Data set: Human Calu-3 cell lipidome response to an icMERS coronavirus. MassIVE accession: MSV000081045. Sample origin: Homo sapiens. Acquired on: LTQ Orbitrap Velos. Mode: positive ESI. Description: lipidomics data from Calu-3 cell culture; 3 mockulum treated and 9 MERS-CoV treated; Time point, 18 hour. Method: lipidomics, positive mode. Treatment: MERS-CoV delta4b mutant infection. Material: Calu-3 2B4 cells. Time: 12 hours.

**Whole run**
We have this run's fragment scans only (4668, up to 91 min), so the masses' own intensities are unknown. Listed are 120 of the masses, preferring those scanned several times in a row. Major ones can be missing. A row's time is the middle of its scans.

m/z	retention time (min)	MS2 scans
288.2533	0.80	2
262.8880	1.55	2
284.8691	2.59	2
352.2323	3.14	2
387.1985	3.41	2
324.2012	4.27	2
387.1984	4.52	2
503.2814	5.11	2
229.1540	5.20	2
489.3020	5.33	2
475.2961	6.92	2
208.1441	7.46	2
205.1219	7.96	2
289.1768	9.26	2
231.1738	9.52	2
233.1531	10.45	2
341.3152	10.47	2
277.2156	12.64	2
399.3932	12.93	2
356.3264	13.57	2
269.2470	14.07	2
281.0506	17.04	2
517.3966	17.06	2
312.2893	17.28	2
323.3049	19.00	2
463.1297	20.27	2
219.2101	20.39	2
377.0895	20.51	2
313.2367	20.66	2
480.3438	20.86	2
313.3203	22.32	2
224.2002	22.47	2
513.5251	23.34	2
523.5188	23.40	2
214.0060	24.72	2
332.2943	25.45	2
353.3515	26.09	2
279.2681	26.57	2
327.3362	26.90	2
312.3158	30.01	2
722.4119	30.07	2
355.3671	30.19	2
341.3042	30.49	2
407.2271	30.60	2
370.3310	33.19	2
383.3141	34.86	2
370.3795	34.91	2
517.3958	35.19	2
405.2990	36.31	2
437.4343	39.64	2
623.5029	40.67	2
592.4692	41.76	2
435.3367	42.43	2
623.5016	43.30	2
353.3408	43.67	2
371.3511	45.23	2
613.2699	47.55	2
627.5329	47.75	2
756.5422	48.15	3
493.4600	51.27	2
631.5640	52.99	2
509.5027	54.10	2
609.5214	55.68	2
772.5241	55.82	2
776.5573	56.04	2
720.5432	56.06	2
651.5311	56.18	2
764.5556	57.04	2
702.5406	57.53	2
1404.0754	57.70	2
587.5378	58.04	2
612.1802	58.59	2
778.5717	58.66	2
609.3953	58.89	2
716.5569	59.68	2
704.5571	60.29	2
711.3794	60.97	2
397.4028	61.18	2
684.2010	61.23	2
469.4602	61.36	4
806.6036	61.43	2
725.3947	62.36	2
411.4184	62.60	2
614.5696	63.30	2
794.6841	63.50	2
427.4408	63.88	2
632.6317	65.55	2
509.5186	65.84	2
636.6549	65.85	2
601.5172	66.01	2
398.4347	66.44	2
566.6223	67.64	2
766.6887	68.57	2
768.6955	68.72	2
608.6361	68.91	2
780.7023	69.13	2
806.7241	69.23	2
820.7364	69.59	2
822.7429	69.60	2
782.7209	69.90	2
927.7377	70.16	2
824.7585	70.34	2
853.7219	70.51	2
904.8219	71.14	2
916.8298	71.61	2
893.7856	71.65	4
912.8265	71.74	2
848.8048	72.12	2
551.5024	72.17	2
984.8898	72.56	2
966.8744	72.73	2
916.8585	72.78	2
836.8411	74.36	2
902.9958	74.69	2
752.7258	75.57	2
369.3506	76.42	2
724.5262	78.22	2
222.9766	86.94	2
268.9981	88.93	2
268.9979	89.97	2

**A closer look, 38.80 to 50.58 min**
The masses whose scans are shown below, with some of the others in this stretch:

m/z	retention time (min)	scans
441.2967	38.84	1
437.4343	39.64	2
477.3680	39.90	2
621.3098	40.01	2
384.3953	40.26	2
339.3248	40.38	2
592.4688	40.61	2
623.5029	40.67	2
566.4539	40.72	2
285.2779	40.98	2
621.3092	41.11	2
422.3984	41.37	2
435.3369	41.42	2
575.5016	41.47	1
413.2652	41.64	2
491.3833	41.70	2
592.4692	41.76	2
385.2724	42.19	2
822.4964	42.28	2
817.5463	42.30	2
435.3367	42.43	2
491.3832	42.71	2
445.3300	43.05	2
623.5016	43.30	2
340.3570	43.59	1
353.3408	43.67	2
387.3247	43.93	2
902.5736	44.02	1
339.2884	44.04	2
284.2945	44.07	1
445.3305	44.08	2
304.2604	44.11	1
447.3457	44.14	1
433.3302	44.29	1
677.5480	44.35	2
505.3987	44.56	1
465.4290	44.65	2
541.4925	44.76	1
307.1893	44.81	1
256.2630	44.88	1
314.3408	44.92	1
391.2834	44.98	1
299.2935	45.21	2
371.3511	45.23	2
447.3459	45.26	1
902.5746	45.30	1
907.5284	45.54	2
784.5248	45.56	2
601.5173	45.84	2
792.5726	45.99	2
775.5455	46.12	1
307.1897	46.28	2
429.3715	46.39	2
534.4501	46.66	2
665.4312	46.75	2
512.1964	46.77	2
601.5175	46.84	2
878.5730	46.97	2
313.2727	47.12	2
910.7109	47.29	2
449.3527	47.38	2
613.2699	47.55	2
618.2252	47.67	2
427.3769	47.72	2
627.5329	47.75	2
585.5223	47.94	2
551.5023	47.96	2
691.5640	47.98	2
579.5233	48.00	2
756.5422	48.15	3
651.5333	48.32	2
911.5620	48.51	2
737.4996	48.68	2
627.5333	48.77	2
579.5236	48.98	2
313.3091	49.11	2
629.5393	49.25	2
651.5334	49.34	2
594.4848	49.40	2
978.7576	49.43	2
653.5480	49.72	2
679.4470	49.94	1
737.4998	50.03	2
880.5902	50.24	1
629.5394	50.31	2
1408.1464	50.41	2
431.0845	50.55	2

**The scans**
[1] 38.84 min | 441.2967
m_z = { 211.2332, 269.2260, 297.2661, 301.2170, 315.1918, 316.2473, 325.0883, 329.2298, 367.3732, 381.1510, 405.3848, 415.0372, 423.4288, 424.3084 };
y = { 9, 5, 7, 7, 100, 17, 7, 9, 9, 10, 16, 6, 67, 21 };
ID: Tentative composition C26H42NaO4+.

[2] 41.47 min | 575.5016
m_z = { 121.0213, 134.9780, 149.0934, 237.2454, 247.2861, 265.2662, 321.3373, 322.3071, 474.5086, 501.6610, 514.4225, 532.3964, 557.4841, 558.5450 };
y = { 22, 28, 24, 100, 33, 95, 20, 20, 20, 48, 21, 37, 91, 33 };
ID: Tentative composition C37H67O4+. Some main peaks are unassigned, so the spectrum may be mixed.

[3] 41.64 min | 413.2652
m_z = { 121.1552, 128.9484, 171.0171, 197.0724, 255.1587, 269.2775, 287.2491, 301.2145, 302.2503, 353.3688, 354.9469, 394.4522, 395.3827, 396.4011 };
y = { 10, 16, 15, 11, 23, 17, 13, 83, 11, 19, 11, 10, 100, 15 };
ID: Tentative composition C24H38NaO4+.

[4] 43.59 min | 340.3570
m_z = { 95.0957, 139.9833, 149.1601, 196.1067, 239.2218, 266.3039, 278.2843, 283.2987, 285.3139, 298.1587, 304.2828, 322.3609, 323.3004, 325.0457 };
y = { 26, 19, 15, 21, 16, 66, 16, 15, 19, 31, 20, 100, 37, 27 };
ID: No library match. No formula scored well.

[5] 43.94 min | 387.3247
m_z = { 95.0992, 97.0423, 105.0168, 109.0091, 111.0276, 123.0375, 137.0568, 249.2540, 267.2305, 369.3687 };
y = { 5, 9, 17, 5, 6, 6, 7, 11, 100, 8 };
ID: Composition C26H43O2+; not identified further. A better scan would help confirm this. (p = 0.97).
Assigned peaks:
  267.2305: C17H31O2+
Structure candidates for C26H42O2 [M+H]+, most likely first:
  2-phenylethenyl octadecanoate, CCCCCCCCCCCCCCCCCC(=O)OC=Cc1ccccc1 0.35
  1-Phenyl-1,3-eicosanedione, CCCCCCCCCCCCCCCCCC(=O)CC(=O)c1ccccc1 0.12
  (4-ethenylphenyl) octadecanoate, C=Cc1ccc(OC(=O)CCCCCCCCCCCCCCCCC)cc1 0.06
  something else 0.47

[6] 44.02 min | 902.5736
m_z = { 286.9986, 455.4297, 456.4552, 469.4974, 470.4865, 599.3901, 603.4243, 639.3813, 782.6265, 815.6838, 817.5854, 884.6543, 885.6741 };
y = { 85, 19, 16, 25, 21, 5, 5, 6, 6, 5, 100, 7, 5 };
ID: Tentative composition C47H85NO13P+.

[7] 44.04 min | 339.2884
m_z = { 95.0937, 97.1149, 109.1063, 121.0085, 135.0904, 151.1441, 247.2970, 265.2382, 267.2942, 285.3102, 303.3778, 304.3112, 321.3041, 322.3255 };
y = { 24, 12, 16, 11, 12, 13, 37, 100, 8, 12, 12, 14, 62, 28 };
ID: Composition C21H39O3+; not identified further. A better scan would help confirm this. Some main peaks are unassigned, so the spectrum may be mixed.

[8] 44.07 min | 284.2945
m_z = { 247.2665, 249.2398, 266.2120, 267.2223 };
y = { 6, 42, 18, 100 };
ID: Tentative composition C18H38NO+. Some main peaks are unassigned, so the spectrum may be mixed.

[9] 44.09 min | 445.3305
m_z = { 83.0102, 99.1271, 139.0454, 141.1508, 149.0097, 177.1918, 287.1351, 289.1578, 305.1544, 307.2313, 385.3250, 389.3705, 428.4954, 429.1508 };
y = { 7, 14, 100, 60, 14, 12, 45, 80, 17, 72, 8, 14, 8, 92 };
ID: Tentative composition C28H45O4+. A better scan would help confirm this. Some main peaks are unassigned, so the spectrum may be mixed.

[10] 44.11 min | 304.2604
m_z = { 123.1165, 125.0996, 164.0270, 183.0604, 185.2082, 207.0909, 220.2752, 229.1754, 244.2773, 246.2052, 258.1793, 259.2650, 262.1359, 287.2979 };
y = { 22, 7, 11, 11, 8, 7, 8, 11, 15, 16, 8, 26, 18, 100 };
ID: Composition C18H35NNaO+; not identified further. Another ion of the same compound would help confirm this. Some main peaks are unassigned, so the spectrum may be mixed.

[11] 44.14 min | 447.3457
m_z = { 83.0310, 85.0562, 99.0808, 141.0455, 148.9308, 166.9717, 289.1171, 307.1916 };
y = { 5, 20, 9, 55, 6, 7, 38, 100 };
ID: Likely formula C28H46O4 ([M+H]+, ion C28H47O4+). Some main peaks are unassigned, so the spectrum may be mixed.

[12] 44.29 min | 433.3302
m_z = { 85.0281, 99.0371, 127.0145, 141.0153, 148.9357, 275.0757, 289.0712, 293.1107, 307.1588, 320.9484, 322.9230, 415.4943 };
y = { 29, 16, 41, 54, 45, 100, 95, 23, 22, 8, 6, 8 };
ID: Tentative composition C27H45O4+. A better scan would help confirm this. Some main peaks are unassigned, so the spectrum may be mixed.

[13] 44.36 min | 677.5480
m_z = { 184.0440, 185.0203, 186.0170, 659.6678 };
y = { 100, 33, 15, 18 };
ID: Reads as inorganic or metal-containing ion. A better scan would help confirm this. (p = 0.76)

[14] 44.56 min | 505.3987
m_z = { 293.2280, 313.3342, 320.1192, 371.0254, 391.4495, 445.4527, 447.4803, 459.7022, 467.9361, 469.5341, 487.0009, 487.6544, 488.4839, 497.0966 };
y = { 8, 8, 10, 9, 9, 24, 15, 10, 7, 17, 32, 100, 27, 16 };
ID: Tentative composition C30H53N2O4+. A better scan would help confirm this.

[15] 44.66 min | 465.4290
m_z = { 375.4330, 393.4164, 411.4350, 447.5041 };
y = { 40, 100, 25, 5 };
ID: Tentative composition C30H57O3+. Another ion of the same compound would help confirm this. Some main peaks are unassigned, so the spectrum may be mixed.

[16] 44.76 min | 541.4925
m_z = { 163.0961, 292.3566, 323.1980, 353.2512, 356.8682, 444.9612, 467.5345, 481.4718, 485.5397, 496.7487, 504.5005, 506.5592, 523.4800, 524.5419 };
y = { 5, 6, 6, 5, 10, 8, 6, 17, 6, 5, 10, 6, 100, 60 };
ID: Tentative composition C32H65N2O4+.

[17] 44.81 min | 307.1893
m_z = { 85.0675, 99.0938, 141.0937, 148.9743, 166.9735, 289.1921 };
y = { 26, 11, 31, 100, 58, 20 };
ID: Composition C18H27O4+; not identified further. A better scan would help confirm this. Some main peaks are unassigned, so the spectrum may be mixed.

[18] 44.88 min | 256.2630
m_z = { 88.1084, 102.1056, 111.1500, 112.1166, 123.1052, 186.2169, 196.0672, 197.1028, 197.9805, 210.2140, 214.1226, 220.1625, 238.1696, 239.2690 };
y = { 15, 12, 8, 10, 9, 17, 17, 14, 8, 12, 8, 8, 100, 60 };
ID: Tentative composition C16H34NO+. Some main peaks are unassigned, so the spectrum may be mixed.

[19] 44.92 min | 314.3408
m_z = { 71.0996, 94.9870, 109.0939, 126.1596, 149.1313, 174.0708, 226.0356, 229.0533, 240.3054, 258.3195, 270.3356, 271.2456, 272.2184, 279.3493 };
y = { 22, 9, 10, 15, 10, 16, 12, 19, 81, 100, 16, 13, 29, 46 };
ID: Tentative composition C20H44NO+. A better scan would help confirm this. Some main peaks are unassigned, so the spectrum may be mixed.

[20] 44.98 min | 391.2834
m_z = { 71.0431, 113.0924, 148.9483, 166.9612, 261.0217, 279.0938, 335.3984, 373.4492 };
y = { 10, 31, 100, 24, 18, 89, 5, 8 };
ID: Tentative composition C24H39O4+. Some main peaks are unassigned, so the spectrum may be mixed.

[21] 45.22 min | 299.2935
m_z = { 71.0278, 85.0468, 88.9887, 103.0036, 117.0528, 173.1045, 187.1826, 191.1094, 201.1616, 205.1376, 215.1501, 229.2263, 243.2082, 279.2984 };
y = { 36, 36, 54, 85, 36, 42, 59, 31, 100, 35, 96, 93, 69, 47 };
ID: Tentative composition C19H39O2+. Some main peaks are unassigned, so the spectrum may be mixed.

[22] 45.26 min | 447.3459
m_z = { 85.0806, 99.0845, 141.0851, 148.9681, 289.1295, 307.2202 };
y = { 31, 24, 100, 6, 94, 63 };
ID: Tentative composition C28H47O4+. Some main peaks are unassigned, so the spectrum may be mixed.

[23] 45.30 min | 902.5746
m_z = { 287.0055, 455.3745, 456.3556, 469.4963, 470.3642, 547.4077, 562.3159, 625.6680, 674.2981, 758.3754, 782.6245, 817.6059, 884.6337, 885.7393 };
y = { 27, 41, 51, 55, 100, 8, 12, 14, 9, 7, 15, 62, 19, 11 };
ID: Tentative composition C47H85NO13P+. Another ion of the same compound would help confirm this. (p = 0.61).
Assigned peaks:
  470.3642: C30H48NO3+
  469.4963: C31H65O2+

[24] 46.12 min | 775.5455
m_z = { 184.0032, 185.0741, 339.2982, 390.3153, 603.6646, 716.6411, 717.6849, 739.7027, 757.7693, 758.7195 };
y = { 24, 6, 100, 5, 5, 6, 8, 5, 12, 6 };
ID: Tentative composition C42H80O10P+. A better scan would help confirm this. Some main peaks are unassigned, so the spectrum may be mixed.

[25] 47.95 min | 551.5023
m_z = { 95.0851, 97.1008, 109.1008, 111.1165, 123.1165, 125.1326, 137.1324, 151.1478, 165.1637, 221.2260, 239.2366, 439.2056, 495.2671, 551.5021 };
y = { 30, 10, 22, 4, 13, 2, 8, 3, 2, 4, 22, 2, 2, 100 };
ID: Composition C35H67O4+; not identified further. (p = 1.00). Likely class: Glycerolipids.
Assigned peaks:
  551.5021: precursor
  239.2366: C16H31O+
  221.2260: C16H29+
  165.1637: C12H21+
  151.1478: C11H19+
  137.1324: C10H17+
  125.1326: C9H17+
  123.1165: C9H15+
  111.1165: C8H15+
  109.1008: C8H13+
  97.1008: C7H13+
  95.0851: C7H11+

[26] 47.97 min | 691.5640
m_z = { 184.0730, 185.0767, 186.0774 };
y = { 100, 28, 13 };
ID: Reads as inorganic or metal-containing ion. A better scan would help confirm this. (p = 0.78)

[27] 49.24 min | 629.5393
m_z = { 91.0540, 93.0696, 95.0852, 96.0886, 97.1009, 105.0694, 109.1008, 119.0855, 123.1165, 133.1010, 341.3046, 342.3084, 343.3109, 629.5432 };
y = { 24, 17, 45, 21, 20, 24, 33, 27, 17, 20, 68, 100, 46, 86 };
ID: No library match. No formula scored well. Low-mass fragments fit 133.1010 C10H13+, 123.1165 C9H15+, 119.0855 C9H11+, 109.1008 C8H13+, 105.0694 C8H9+, 97.1009 C7H13+, 95.0852 C7H11+, 93.0696 C7H9+, 91.0540 C7H7+. Commonly read as 91.0540 (benzyl or tropylium), though other structures fit.

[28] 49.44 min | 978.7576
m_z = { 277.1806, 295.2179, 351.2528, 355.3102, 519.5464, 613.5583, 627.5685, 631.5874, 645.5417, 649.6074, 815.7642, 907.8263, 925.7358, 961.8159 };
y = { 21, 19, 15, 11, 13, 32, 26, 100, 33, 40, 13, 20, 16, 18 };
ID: Tentative composition C57H104NO11+.
Assigned peaks:
  645.5417: C41H73O5+
  631.5874: C38H79O6+
  627.5685: C42H75O3+
  351.2528: C21H35O4+
  277.1806: C17H25O3+

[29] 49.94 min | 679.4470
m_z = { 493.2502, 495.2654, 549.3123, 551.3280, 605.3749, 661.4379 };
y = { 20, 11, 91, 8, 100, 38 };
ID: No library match. Tentative formulas, best first: C42H64O5P+ 0.48; C32H63N4O11+ 0.18. Mass differences fit H2O to 661.4379.

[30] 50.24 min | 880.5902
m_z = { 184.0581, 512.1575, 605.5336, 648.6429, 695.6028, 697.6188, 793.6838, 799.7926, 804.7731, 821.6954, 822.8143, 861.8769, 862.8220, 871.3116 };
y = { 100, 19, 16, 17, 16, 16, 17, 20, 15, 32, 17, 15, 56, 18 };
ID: Tentative composition C45H87NO13P+. A better scan would help confirm this.

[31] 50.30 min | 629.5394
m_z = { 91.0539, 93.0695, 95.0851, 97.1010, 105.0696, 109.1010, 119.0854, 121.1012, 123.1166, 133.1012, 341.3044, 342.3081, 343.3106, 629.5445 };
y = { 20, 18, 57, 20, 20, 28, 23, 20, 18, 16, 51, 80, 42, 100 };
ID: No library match. No formula scored well. Low-mass fragments fit 133.1012 C10H13+, 123.1166 C9H15+, 121.1012 C9H13+, 119.0854 C9H11+, 109.1010 C8H13+, 105.0696 C8H9+, 97.1010 C7H13+, 95.0851 C7H11+, 93.0695 C7H9+, 91.0539 C7H7+. Commonly read as 91.0539 (benzyl or tropylium), though other structures fit.

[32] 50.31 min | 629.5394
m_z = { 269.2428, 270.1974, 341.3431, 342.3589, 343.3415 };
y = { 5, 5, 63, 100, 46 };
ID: Tentative composition C41H71O4+. The selected precursor is its M+2 isotope peak.

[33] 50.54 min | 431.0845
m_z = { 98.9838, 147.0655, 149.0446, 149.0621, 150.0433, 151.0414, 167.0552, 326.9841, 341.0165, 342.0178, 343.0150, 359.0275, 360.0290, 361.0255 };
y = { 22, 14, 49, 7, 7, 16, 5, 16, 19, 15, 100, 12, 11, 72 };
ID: Reads as metal adduct ion. (p = 0.54)

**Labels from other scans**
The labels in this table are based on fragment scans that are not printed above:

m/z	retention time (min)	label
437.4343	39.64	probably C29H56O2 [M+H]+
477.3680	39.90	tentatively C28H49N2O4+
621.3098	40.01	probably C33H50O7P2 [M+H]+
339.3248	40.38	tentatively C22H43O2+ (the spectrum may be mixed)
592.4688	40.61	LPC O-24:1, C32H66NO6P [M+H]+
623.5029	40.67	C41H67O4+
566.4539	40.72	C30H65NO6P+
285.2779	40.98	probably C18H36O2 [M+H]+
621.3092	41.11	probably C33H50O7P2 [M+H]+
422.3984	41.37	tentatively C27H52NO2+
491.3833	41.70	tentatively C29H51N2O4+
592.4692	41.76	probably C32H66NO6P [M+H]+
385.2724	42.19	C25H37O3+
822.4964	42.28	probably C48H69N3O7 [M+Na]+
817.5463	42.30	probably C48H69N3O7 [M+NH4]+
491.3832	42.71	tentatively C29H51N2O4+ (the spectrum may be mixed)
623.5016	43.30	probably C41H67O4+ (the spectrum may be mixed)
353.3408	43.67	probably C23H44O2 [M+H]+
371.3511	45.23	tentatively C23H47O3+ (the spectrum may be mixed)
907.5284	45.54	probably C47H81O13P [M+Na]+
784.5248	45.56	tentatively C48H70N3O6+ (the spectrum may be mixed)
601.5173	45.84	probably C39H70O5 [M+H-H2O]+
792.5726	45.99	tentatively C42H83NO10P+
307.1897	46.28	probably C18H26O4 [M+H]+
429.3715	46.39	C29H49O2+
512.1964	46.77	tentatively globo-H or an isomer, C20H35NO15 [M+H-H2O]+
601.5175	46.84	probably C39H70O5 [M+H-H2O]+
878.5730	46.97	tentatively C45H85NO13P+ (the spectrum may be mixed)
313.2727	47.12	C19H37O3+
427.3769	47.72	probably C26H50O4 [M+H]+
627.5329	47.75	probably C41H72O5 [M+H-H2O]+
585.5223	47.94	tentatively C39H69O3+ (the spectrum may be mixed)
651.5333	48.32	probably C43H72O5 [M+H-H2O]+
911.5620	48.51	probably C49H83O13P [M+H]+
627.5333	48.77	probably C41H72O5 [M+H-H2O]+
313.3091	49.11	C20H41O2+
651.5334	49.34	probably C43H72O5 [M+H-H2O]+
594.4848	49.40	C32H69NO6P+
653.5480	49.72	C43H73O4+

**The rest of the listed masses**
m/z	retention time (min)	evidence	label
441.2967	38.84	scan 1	tentatively C26H42NaO4+
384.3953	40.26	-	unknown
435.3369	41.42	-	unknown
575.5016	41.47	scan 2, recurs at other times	tentatively C37H67O4+ (the spectrum may be mixed) (perhaps background, or a peak's tail)
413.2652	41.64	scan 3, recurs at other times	tentatively C24H38NaO4+ (perhaps background, or a peak's tail)
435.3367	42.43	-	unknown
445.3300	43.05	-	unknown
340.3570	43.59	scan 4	unknown
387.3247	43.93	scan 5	probably C26H43O2+
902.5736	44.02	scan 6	tentatively C47H85NO13P+
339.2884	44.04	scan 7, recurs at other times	probably C21H39O3+ (the spectrum may be mixed) (perhaps background, or a peak's tail)
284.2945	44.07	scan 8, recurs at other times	tentatively C18H38NO+ (the spectrum may be mixed) (perhaps background, or a peak's tail)
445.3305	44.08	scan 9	tentatively C28H45O4+ (the spectrum may be mixed)
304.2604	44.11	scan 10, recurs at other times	probably C18H35NNaO+ (the spectrum may be mixed) (perhaps background, or a peak's tail)
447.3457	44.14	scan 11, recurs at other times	probably C28H46O4 [M+H]+ (the spectrum may be mixed) (perhaps background, or a peak's tail)
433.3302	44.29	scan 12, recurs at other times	tentatively C27H45O4+ (the spectrum may be mixed) (perhaps background, or a peak's tail)
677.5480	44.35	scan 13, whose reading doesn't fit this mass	unknown
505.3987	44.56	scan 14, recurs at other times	tentatively C30H53N2O4+ (perhaps background, or a peak's tail)
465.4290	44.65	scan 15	tentatively C30H57O3+ (the spectrum may be mixed)
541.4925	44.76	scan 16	tentatively C32H65N2O4+
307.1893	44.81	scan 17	probably C18H27O4+ (the spectrum may be mixed)
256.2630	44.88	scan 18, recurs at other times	tentatively C16H34NO+ (the spectrum may be mixed) (perhaps background, or a peak's tail)
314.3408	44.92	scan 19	tentatively C20H44NO+ (the spectrum may be mixed)
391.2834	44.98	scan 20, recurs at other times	tentatively C24H39O4+ (the spectrum may be mixed) (perhaps background, or a peak's tail)
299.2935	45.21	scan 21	tentatively C19H39O2+ (the spectrum may be mixed)
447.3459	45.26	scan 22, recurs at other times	tentatively C28H47O4+ (the spectrum may be mixed) (perhaps background, or a peak's tail)
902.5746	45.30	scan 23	tentatively C47H85NO13P+
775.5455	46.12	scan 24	tentatively C42H80O10P+ (the spectrum may be mixed)
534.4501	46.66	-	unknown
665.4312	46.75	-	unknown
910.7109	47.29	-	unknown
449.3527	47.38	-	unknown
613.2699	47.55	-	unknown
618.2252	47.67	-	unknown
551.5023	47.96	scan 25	C35H67O4+
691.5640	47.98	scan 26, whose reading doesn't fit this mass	unknown
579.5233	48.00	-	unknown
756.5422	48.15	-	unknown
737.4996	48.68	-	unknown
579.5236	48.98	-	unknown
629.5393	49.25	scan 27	unknown
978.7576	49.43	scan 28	tentatively C57H104NO11+
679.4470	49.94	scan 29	unknown
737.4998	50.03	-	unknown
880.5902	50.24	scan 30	tentatively C45H87NO13P+
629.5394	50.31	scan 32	perhaps an isotope peak of C41H71O4+
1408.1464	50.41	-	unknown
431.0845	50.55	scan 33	probably a metal adduct ion